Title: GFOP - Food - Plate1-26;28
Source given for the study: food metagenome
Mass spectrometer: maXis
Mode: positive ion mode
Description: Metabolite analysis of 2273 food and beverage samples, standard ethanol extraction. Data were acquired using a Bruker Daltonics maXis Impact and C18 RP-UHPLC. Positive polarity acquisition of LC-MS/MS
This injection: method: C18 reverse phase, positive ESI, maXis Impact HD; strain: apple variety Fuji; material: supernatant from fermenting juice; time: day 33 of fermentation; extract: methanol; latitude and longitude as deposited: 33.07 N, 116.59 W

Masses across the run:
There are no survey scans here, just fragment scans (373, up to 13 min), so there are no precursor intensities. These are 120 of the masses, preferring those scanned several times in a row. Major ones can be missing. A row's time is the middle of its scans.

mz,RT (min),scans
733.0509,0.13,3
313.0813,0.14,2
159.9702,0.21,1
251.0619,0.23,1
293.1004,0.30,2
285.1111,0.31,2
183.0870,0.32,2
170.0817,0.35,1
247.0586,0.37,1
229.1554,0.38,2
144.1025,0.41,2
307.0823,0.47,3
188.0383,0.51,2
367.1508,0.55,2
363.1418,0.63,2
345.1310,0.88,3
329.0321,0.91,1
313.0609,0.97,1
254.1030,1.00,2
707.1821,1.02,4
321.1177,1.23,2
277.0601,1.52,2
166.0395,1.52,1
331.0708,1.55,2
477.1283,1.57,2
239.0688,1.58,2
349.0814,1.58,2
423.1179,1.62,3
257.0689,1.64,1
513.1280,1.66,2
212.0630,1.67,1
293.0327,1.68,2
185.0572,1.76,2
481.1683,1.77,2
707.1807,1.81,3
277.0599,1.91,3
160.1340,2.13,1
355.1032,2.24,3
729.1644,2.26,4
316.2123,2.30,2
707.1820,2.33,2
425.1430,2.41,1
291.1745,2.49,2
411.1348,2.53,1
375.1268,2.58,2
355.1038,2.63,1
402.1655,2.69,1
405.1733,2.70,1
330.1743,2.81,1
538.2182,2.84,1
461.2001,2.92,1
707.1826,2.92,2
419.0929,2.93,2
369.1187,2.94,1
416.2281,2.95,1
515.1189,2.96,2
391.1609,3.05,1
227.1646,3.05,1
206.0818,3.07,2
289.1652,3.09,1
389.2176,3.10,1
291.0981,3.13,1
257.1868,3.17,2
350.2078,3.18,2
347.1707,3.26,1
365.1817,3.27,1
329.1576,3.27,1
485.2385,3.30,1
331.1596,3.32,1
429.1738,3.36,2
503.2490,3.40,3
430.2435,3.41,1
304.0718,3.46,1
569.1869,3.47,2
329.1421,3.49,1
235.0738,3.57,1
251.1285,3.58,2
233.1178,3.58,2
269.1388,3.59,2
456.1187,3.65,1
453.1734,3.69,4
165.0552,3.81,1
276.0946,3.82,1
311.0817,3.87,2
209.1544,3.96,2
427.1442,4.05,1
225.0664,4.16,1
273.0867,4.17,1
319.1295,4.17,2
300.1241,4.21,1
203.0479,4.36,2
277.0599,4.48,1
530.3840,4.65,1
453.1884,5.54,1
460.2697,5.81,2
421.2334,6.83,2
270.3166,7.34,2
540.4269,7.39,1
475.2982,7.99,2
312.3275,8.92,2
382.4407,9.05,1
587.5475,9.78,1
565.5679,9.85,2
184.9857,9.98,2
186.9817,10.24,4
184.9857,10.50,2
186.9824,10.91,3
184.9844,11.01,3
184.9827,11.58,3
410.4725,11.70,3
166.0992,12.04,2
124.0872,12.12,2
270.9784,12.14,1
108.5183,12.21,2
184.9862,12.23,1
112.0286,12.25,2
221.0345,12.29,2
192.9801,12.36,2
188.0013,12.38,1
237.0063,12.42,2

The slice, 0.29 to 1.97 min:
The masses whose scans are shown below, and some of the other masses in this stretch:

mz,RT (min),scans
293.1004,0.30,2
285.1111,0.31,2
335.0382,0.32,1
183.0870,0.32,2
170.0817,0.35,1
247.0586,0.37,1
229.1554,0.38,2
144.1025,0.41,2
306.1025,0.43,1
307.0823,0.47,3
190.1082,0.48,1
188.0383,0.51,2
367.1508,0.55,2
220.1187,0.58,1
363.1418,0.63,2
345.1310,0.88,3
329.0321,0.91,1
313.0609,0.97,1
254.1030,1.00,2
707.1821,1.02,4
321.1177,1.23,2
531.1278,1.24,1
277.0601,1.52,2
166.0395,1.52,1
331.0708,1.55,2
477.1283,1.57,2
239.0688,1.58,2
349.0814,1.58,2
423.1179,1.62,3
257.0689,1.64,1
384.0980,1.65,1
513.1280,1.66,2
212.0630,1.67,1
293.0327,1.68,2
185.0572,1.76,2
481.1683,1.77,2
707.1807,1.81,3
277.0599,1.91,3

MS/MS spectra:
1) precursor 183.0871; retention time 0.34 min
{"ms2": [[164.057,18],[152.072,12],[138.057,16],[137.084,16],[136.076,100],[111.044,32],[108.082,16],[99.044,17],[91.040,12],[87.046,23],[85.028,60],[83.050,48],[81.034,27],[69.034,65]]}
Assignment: [M+H]+ of C6H14O6; a weak lead is Mannitol, OCC(O)C(O)C(O)C(O)CO or something close to it.
Fragment ions: m/z 69.034 C4H5O+ | m/z 81.034 C5H5O+ | m/z 83.050 C5H7O+ | m/z 85.028 C4H5O2+ | m/z 91.040 C3H7O3+ loss of C3H8O3 | m/z 99.044 C5H7O2+ | m/z 111.044 C6H7O2+

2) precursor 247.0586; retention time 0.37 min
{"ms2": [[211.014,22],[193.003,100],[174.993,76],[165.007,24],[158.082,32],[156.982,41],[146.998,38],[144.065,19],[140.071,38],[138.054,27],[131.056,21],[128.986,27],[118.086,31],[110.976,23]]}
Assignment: Small ions: 158.082 C7H12NO3+, 118.086 C5H12NO2+.

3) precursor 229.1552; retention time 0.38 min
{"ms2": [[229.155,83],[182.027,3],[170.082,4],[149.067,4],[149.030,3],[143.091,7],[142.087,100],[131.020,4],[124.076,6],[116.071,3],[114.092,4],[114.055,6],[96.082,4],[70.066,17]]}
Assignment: Tentatively Tmap, CC(C(=O)N1CCCC1C(=O)[O-])[N+](C)(C)C (C11H21N2O3, [M]+).
Possible structures (probability): Tmap, CC(C(=O)N1CCCC1C(=O)[O-])[N+](C)(C)C as [M]+: 0.66 | C[N+](C)(C)CCC(=O)N1CCCC1C(=O)O as [M]+ (in silico): 0.03 | other: 0.31
Fragment ions: m/z 70.066 C4H8N+ | m/z 114.055 C5H8NO2+ | m/z 114.092 C6H12NO+ | m/z 124.076 C7H10NO+ | m/z 142.087 C7H12NO2+ loss of C4H9NO | m/z 229.155 C11H21N2O3+ precursor

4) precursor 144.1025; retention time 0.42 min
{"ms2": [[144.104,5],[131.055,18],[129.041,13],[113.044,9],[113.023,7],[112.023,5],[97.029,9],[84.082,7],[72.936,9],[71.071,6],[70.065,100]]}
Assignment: Best ion formula, uncertain: C7H14NO2+.
Fragment ions: m/z 70.065 C4H8N+ loss of C3H6O2 | m/z 144.104 C7H14NO2+ precursor

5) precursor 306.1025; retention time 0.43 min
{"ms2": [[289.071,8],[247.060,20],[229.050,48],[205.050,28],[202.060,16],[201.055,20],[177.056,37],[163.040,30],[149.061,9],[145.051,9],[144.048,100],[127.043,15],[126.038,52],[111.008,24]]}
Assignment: Ion C12H20NO6S+, likely [M+H]+ of C12H19NO6S; structure open. This scan alone may not settle the call.
Possible structures for C12H19NO6S [M+H]+ (probability): Cc1ncsc1CCOC1OC(CO)C(O)C(O)C1O (in silico): 0.16 | other: 0.84
Fragment ions: m/z 111.008 C5H3O3+ | m/z 126.038 C6H8NS+ | m/z 144.048 C6H10NOS+ | m/z 163.040 C9H7O3+ | m/z 177.056 C10H9O3+ | m/z 201.055 C12H9O3+ | m/z 205.050 C11H9O4+

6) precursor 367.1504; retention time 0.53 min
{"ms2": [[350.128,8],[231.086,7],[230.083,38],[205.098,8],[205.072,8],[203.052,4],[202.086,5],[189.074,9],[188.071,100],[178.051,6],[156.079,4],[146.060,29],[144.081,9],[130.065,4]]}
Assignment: Ion C17H23N2O7+, likely [M+H]+ of C17H22N2O7; structure open.
Possible structures for C17H22N2O7 [M+H]+ (probability): Tryptophan 2-C-mannoside, NC(Cc1c(C2OC(CO)C(O)C(O)C2O)[nH]c2ccccc12)C(=O)O: 0.29 | 1-beta-D-Glucopyranosyl-L-tryptophan, NC(Cc1cn(C2OC(CO)C(O)C(O)C2O)c2ccccc12)C(=O)O: 0.09 | NC(Cc1c[nH]c2ccccc12)C(=O)OC1C(O)OC(CO)C(O)C1O: 0.04 | other: 0.58
Fragment ions: m/z 130.065 C9H8N+ | m/z 144.081 C10H10N+ | m/z 146.060 C9H8NO+ | m/z 178.051 C9H8NO3+ | m/z 188.071 C11H10NO2+ | m/z 202.086 C12H12NO2+ | m/z 205.072 C8H13O6+ | m/z 205.098 C11H13N2O2+ | m/z 230.083 C13H12NO3+

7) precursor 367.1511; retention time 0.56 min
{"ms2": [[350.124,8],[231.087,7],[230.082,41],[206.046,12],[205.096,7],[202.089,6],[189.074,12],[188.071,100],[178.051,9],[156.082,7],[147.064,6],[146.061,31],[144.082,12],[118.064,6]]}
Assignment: Ion C17H23N2O7+, likely [M+H]+ of C17H22N2O7; structure open.
Possible structures for C17H22N2O7 [M+H]+ (probability): Tryptophan 2-C-mannoside, NC(Cc1c(C2OC(CO)C(O)C(O)C2O)[nH]c2ccccc12)C(=O)O: 0.29 | 1-beta-D-Glucopyranosyl-L-tryptophan, NC(Cc1cn(C2OC(CO)C(O)C(O)C2O)c2ccccc12)C(=O)O: 0.09 | NC(Cc1c[nH]c2ccccc12)C(=O)OC1C(O)OC(CO)C(O)C1O: 0.04 | other: 0.58
Fragment ions: m/z 144.082 C10H10N+ | m/z 146.061 C9H8NO+ | m/z 156.082 C11H10N+ | m/z 178.051 C9H8NO3+ | m/z 188.071 C11H10NO2+ | m/z 206.046 C10H8NO4+ | m/z 230.082 C13H12NO3+ | m/z 350.124 C17H20NO7+ loss of NH3

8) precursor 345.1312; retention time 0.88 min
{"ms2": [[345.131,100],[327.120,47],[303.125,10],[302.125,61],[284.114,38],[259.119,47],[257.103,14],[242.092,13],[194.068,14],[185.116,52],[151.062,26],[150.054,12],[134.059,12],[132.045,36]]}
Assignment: Precursor loses H2O to 327.120, HNCO to 302.125.

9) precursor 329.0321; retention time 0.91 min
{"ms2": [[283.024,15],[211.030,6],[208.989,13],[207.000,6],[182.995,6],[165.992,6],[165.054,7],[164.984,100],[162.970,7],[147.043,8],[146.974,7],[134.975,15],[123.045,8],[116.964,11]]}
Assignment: Reads as inorganic or metal-containing ion.

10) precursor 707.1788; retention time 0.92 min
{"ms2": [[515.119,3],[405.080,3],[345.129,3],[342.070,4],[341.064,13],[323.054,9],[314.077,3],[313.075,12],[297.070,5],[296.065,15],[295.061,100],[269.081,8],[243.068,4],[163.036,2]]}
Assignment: Ion C32H35O18+, likely [M+H]+ of C32H34O18; structure open. Likely class: Aryltetralin lignans.
Possible structures for C32H34O18 [M+H]+ (probability): O=C(OC1CC(O)(C(=O)O)CC(O)C1O)C1=Cc2cc(O)c(O)cc2C(c2ccc(O)c(O)c2)C1C(=O)OC1CC(O)(C(=O)O)CC(O)C1O: 0.50 | O=C(C=Cc1cc(O)c2c(c1)C(c1ccc(O)c(O)c1)C(C(=O)OC1CC(O)(C(=O)O)CC(O)C1O)O2)OC1CC(O)(C(=O)O)CC(O)C1O: 0.04 | O=C(C=Cc1ccc(O)c2c1C(C(=O)OC1CC(O)(C(=O)O)CC(O)C1O)C(c1ccc(O)c(O)c1)O2)OC1CC(O)(C(=O)O)CC(O)C1O: 0.04 | O=C(C=Cc1cc(O)c2c(c1)C(C(=O)OC1CC(O)(C(=O)O)CC(O)C1O)C(c1ccc(O)c(O)c1)O2)OC1CC(O)(C(=O)O)CC(O)C1O: 0.03 | other: 0.39
Fragment ions: m/z 269.081 C16H13O4+ | m/z 295.061 C17H11O5+ | m/z 323.054 C18H11O6+

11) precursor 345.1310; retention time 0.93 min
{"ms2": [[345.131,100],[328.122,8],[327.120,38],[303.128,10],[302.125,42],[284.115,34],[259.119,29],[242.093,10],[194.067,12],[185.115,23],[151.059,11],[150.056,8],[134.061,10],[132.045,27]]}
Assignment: Precursor loses H2O to 327.120, HNCO to 302.125.

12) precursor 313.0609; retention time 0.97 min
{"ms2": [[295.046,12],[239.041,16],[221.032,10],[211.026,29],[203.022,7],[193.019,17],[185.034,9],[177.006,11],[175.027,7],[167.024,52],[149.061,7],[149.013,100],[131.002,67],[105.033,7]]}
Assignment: Candidate ion formulas, none certain: C11H13N4O5S+ 0.52. The first would be C11H12N4O5S as [M+H]+. Under C11H13N4O5S+: fragments: 239.041 C8H7N4O5+, 193.019 C7H5N4OS+, 149.061 C9H9O2+, 105.033 C7H5O+.

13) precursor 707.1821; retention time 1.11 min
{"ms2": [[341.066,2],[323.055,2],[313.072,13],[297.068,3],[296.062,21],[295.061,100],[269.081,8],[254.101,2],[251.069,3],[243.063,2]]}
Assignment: Tentatively O=C(OC1CC(O)(C(=O)O)CC(O)C1O)C1=Cc2cc(O)c(O)cc2C(c2ccc(O)c(O)c2)C1C(=O)OC1CC(O)(C(=O)O)CC(O)C1O (C32H34O18, [M+H]+). Likely class: Aryltetralin lignans.
Possible structures for C32H34O18 [M+H]+ (probability): O=C(OC1CC(O)(C(=O)O)CC(O)C1O)C1=Cc2cc(O)c(O)cc2C(c2ccc(O)c(O)c2)C1C(=O)OC1CC(O)(C(=O)O)CC(O)C1O: 0.51 | O=C(C=Cc1cc(O)c2c(c1)C(c1ccc(O)c(O)c1)C(C(=O)OC1CC(O)(C(=O)O)CC(O)C1O)O2)OC1CC(O)(C(=O)O)CC(O)C1O: 0.04 | O=C(C=Cc1ccc(O)c2c1C(C(=O)OC1CC(O)(C(=O)O)CC(O)C1O)C(c1ccc(O)c(O)c1)O2)OC1CC(O)(C(=O)O)CC(O)C1O: 0.04 | O=C(C=Cc1cc(O)c2c(c1)C(C(=O)OC1CC(O)(C(=O)O)CC(O)C1O)C(c1ccc(O)c(O)c1)O2)OC1CC(O)(C(=O)O)CC(O)C1O: 0.03 | other: 0.38
Fragment ions: m/z 269.081 C16H13O4+ | m/z 295.061 C17H11O5+ | m/z 313.072 C17H13O6+

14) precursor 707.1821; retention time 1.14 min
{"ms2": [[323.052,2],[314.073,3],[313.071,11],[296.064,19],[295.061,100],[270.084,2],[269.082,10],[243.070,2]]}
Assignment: Tentatively O=C(OC1CC(O)(C(=O)O)CC(O)C1O)C1=Cc2cc(O)c(O)cc2C(c2ccc(O)c(O)c2)C1C(=O)OC1CC(O)(C(=O)O)CC(O)C1O (C32H34O18, [M+H]+). Likely class: Aryltetralin lignans.
Possible structures for C32H34O18 [M+H]+ (probability): O=C(OC1CC(O)(C(=O)O)CC(O)C1O)C1=Cc2cc(O)c(O)cc2C(c2ccc(O)c(O)c2)C1C(=O)OC1CC(O)(C(=O)O)CC(O)C1O: 0.51 | O=C(C=Cc1cc(O)c2c(c1)C(c1ccc(O)c(O)c1)C(C(=O)OC1CC(O)(C(=O)O)CC(O)C1O)O2)OC1CC(O)(C(=O)O)CC(O)C1O: 0.04 | O=C(C=Cc1ccc(O)c2c1C(C(=O)OC1CC(O)(C(=O)O)CC(O)C1O)C(c1ccc(O)c(O)c1)O2)OC1CC(O)(C(=O)O)CC(O)C1O: 0.04 | O=C(C=Cc1cc(O)c2c(c1)C(C(=O)OC1CC(O)(C(=O)O)CC(O)C1O)C(c1ccc(O)c(O)c1)O2)OC1CC(O)(C(=O)O)CC(O)C1O: 0.03 | other: 0.38
Fragment ions: m/z 269.082 C16H13O4+ | m/z 295.061 C17H11O5+ | m/z 313.071 C17H13O6+

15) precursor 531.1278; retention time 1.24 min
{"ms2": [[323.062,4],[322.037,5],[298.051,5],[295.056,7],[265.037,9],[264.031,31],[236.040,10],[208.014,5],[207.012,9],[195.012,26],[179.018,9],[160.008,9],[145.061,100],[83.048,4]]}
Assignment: Small ions: 145.061 C5H9N2O3+. Candidate ion formulas, none certain: C16H29N4O12P2+ 0.12.

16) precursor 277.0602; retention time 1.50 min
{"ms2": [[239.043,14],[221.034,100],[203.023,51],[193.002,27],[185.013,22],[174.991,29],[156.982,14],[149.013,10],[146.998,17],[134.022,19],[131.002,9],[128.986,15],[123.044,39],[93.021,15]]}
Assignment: Reads as metal adduct ion.

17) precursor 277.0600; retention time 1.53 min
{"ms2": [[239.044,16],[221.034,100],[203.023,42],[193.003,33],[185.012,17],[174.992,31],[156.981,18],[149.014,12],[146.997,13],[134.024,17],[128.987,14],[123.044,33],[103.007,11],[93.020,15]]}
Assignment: Reads as metal adduct ion.

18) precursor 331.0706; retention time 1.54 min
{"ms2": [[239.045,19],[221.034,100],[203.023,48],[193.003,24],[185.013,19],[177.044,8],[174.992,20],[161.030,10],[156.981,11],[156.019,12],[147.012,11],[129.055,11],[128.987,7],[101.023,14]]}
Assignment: Reads as metal adduct ion.

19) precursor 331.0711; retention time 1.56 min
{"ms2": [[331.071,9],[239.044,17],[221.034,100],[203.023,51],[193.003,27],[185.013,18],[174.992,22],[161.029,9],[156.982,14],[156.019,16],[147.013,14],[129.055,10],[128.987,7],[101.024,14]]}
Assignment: Reads as metal adduct ion.

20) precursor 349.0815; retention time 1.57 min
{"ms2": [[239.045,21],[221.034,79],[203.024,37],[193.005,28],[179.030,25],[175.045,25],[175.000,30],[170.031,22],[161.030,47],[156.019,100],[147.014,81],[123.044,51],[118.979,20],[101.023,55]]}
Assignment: Precursor loses C6H10O4 to 203.024. Small ions: 101.023 C4H5O3+.

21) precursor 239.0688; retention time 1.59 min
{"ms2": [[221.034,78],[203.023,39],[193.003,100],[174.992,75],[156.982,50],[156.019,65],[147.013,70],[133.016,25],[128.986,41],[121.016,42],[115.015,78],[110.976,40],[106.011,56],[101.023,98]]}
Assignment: Small ions: 101.023 C4H5O3+.

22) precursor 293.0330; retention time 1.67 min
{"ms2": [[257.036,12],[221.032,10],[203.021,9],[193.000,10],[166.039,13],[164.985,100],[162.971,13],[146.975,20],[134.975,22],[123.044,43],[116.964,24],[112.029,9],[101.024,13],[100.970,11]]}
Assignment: Reads as metal adduct ion.

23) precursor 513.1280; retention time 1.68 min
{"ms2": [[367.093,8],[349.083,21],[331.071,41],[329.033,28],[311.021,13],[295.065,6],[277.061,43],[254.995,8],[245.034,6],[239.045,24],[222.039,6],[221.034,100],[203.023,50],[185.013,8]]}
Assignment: Unassigned.

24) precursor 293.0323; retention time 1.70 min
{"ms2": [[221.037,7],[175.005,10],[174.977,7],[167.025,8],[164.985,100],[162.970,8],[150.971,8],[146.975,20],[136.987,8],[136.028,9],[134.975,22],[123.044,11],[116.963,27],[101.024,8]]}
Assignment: Reads as metal adduct ion.

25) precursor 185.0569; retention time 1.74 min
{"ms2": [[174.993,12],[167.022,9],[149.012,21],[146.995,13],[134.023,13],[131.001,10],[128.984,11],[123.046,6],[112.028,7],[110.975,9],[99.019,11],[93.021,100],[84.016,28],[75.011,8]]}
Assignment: Candidate ion formulas, none certain: C7H9N2O4+ 0.32.

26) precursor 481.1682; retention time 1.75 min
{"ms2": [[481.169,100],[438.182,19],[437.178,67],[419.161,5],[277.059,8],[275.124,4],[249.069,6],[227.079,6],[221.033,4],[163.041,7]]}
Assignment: Ion C21H30NaO11+, likely [M+Na]+ of C21H30O11; structure open. Another ion of the same compound would help confirm this.
Fragment ions: m/z 437.178 C20H30NaO9+ loss of CO2 | m/z 481.169 C21H30NaO11+ precursor

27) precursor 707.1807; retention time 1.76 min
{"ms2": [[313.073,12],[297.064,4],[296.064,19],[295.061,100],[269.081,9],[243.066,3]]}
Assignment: Tentatively O=C(OC1CC(O)(C(=O)O)CC(O)C1O)C1=Cc2cc(O)c(O)cc2C(c2ccc(O)c(O)c2)C1C(=O)OC1CC(O)(C(=O)O)CC(O)C1O (C32H34O18, [M+H]+). Likely class: Aryltetralin lignans.
Possible structures for C32H34O18 [M+H]+ (probability): O=C(OC1CC(O)(C(=O)O)CC(O)C1O)C1=Cc2cc(O)c(O)cc2C(c2ccc(O)c(O)c2)C1C(=O)OC1CC(O)(C(=O)O)CC(O)C1O: 0.51 | O=C(C=Cc1cc(O)c2c(c1)C(c1ccc(O)c(O)c1)C(C(=O)OC1CC(O)(C(=O)O)CC(O)C1O)O2)OC1CC(O)(C(=O)O)CC(O)C1O: 0.04 | O=C(C=Cc1ccc(O)c2c1C(C(=O)OC1CC(O)(C(=O)O)CC(O)C1O)C(c1ccc(O)c(O)c1)O2)OC1CC(O)(C(=O)O)CC(O)C1O: 0.04 | O=C(C=Cc1cc(O)c2c(c1)C(C(=O)OC1CC(O)(C(=O)O)CC(O)C1O)C(c1ccc(O)c(O)c1)O2)OC1CC(O)(C(=O)O)CC(O)C1O: 0.03 | other: 0.38
Fragment ions: m/z 269.081 C16H13O4+ | m/z 295.061 C17H11O5+ | m/z 313.073 C17H13O6+

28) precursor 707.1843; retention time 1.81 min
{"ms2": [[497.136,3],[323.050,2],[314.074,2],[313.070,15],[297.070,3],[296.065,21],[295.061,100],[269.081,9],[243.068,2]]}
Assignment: Tentatively O=C(OC1CC(O)(C(=O)O)CC(O)C1O)C1=Cc2cc(O)c(O)cc2C(c2ccc(O)c(O)c2)C1C(=O)OC1CC(O)(C(=O)O)CC(O)C1O (C32H34O18, [M+H]+). Likely class: Aryltetralin lignans.
Possible structures for C32H34O18 [M+H]+ (probability): O=C(OC1CC(O)(C(=O)O)CC(O)C1O)C1=Cc2cc(O)c(O)cc2C(c2ccc(O)c(O)c2)C1C(=O)OC1CC(O)(C(=O)O)CC(O)C1O: 0.51 | O=C(C=Cc1cc(O)c2c(c1)C(c1ccc(O)c(O)c1)C(C(=O)OC1CC(O)(C(=O)O)CC(O)C1O)O2)OC1CC(O)(C(=O)O)CC(O)C1O: 0.04 | O=C(C=Cc1ccc(O)c2c1C(C(=O)OC1CC(O)(C(=O)O)CC(O)C1O)C(c1ccc(O)c(O)c1)O2)OC1CC(O)(C(=O)O)CC(O)C1O: 0.04 | O=C(C=Cc1cc(O)c2c(c1)C(C(=O)OC1CC(O)(C(=O)O)CC(O)C1O)C(c1ccc(O)c(O)c1)O2)OC1CC(O)(C(=O)O)CC(O)C1O: 0.03 | other: 0.38
Fragment ions: m/z 269.081 C16H13O4+ | m/z 295.061 C17H11O5+ | m/z 313.070 C17H13O6+

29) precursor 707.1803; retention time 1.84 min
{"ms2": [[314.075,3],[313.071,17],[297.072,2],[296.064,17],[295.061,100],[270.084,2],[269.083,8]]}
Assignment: Tentatively O=C(OC1CC(O)(C(=O)O)CC(O)C1O)C1=Cc2cc(O)c(O)cc2C(c2ccc(O)c(O)c2)C1C(=O)OC1CC(O)(C(=O)O)CC(O)C1O (C32H34O18, [M+H]+). Likely class: Aryltetralin lignans.
Possible structures for C32H34O18 [M+H]+ (probability): O=C(OC1CC(O)(C(=O)O)CC(O)C1O)C1=Cc2cc(O)c(O)cc2C(c2ccc(O)c(O)c2)C1C(=O)OC1CC(O)(C(=O)O)CC(O)C1O: 0.51 | O=C(C=Cc1cc(O)c2c(c1)C(c1ccc(O)c(O)c1)C(C(=O)OC1CC(O)(C(=O)O)CC(O)C1O)O2)OC1CC(O)(C(=O)O)CC(O)C1O: 0.04 | O=C(C=Cc1ccc(O)c2c1C(C(=O)OC1CC(O)(C(=O)O)CC(O)C1O)C(c1ccc(O)c(O)c1)O2)OC1CC(O)(C(=O)O)CC(O)C1O: 0.04 | O=C(C=Cc1cc(O)c2c(c1)C(C(=O)OC1CC(O)(C(=O)O)CC(O)C1O)C(c1ccc(O)c(O)c1)O2)OC1CC(O)(C(=O)O)CC(O)C1O: 0.03 | other: 0.38
Fragment ions: m/z 269.083 C16H13O4+ | m/z 295.061 C17H11O5+ | m/z 313.071 C17H13O6+

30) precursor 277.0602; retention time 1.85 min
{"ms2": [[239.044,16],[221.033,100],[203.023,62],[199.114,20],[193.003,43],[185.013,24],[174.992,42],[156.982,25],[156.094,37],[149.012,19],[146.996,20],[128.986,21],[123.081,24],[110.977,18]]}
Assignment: Reads as metal adduct ion.

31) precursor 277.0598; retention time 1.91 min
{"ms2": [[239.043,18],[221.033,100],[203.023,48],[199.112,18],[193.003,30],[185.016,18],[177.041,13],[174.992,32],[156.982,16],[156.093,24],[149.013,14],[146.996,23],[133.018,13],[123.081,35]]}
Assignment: Reads as metal adduct ion.

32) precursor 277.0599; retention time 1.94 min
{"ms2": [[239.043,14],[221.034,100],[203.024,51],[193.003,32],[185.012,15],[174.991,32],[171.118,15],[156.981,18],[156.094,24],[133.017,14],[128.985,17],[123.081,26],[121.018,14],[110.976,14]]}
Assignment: Reads as metal adduct ion.

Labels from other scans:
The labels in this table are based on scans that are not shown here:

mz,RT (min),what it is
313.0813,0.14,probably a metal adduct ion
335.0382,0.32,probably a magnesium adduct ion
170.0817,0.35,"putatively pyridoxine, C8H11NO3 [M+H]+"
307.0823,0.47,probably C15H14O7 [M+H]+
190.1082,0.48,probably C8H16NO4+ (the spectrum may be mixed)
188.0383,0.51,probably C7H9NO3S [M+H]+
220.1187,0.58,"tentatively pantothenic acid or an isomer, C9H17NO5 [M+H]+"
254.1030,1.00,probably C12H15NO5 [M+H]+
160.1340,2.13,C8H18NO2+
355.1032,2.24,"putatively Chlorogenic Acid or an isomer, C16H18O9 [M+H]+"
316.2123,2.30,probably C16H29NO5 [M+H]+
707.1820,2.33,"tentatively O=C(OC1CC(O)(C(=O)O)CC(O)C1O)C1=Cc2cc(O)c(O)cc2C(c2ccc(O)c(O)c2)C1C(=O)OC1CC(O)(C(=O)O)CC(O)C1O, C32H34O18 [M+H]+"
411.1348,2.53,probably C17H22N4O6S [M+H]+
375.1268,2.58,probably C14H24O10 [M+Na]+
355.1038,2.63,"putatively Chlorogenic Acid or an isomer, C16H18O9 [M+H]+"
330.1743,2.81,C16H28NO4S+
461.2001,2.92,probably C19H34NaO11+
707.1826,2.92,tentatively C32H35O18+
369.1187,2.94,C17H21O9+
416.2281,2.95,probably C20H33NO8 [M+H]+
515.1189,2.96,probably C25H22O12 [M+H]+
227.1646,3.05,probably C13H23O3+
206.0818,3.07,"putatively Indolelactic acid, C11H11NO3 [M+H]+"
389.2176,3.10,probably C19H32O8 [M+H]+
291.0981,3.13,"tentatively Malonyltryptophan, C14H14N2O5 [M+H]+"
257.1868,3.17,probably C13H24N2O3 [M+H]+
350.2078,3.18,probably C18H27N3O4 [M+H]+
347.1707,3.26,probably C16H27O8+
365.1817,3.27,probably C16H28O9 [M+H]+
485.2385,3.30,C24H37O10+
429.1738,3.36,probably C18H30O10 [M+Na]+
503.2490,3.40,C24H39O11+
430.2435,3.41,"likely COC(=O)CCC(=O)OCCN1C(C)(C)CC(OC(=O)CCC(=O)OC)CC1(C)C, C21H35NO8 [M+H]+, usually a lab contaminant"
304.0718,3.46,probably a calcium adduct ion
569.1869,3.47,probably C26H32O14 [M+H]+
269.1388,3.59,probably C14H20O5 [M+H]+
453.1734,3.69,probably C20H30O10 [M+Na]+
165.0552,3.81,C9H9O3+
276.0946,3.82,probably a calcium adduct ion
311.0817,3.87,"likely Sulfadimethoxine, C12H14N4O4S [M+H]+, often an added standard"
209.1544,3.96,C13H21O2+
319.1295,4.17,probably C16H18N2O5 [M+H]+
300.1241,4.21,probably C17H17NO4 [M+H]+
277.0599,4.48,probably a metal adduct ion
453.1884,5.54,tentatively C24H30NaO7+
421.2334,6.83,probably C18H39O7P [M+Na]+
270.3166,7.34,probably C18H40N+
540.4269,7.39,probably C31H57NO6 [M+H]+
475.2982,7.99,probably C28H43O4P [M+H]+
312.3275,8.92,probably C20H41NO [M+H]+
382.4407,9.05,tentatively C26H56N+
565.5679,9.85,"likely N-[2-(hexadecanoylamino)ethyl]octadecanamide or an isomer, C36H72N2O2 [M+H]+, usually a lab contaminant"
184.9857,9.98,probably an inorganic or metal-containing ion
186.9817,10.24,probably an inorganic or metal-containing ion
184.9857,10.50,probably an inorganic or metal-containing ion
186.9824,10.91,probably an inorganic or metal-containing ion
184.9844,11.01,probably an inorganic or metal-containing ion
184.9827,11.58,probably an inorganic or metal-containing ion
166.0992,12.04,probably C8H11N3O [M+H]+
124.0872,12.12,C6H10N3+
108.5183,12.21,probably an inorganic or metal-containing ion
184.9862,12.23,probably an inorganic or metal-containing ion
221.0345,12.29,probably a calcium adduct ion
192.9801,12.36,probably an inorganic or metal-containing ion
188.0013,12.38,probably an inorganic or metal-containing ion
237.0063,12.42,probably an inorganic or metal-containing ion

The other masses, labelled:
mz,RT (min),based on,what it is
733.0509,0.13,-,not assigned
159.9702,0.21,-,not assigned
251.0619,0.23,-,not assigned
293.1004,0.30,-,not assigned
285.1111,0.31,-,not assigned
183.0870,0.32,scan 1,"tentatively Mannitol or an isomer, C6H14O6 [M+H]+"
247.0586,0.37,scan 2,not assigned
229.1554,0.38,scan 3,"tentatively Tmap, C11H21N2O3 [M]+"
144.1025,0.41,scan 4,tentatively C7H14NO2+
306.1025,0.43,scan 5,probably C12H19NO6S [M+H]+
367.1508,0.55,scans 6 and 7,probably C17H22N2O7 [M+H]+
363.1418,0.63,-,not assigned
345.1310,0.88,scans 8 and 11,not assigned
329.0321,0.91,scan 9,probably an inorganic or metal-containing ion
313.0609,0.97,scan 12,not assigned
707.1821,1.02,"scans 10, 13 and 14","tentatively O=C(OC1CC(O)(C(=O)O)CC(O)C1O)C1=Cc2cc(O)c(O)cc2C(c2ccc(O)c(O)c2)C1C(=O)OC1CC(O)(C(=O)O)CC(O)C1O, C32H34O18 [M+H]+"
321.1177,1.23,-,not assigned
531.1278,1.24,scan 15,not assigned
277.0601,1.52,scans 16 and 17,probably a metal adduct ion
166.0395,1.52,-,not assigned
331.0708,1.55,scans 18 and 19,probably a metal adduct ion
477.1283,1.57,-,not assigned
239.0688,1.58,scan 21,not assigned
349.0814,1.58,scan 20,not assigned
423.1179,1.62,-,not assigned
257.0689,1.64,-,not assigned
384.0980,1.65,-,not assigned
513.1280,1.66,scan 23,not assigned
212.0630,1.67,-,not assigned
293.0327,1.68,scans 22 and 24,probably a metal adduct ion
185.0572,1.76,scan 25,not assigned
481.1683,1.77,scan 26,probably C21H30O11 [M+Na]+
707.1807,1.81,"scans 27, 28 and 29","tentatively O=C(OC1CC(O)(C(=O)O)CC(O)C1O)C1=Cc2cc(O)c(O)cc2C(c2ccc(O)c(O)c2)C1C(=O)OC1CC(O)(C(=O)O)CC(O)C1O, C32H34O18 [M+H]+"
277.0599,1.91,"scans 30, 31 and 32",probably a metal adduct ion
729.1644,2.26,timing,probably [M+Na]+ of the molecule that gives 707.1820 (C32H34O18)
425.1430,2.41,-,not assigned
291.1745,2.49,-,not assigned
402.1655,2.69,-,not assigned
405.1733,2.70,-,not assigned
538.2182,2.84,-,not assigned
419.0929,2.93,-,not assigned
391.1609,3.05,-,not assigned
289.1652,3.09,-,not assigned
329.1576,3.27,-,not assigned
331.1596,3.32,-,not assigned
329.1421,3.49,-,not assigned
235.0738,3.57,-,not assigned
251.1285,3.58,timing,probably [M+H-H2O]+ of the molecule that gives 269.1388 (C14H20O5)
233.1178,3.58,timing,probably [M+H-2H2O]+ of the molecule that gives 269.1388 (C14H20O5)
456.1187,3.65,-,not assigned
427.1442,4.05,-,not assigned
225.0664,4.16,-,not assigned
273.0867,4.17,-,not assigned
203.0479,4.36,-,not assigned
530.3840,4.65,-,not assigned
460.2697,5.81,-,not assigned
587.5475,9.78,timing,"probably [M+Na]+ of the molecule that gives 565.5679 (likely N-[2-(hexadecanoylamino)ethyl]octadecanamide or an isomer), usually a lab contaminant"
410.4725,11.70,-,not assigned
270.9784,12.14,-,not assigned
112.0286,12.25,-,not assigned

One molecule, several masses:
- At 2.33 min, 2 masses probably come from one molecule, tentatively O=C(OC1CC(O)(C(=O)O)CC(O)C1O)C1=Cc2cc(O)c(O)cc2C(c2ccc(O)c(O)c2)C1C(=O)OC1CC(O)(C(=O)O)CC(O)C1O (C32H34O18): 707.1820 [M+H]+ and 729.1644 [M+Na]+.
- At 3.59 min, 3 masses probably come from one molecule, C14H20O5: 269.1388 [M+H]+, 251.1285 [M+H-H2O]+ and 233.1178 [M+H-2H2O]+.
- At 9.85 min, 2 masses probably come from one molecule, likely N-[2-(hexadecanoylamino)ethyl]octadecanamide or an isomer (C36H72N2O2), usually a lab contaminant: 565.5679 [M+H]+ and 587.5475 [M+Na]+.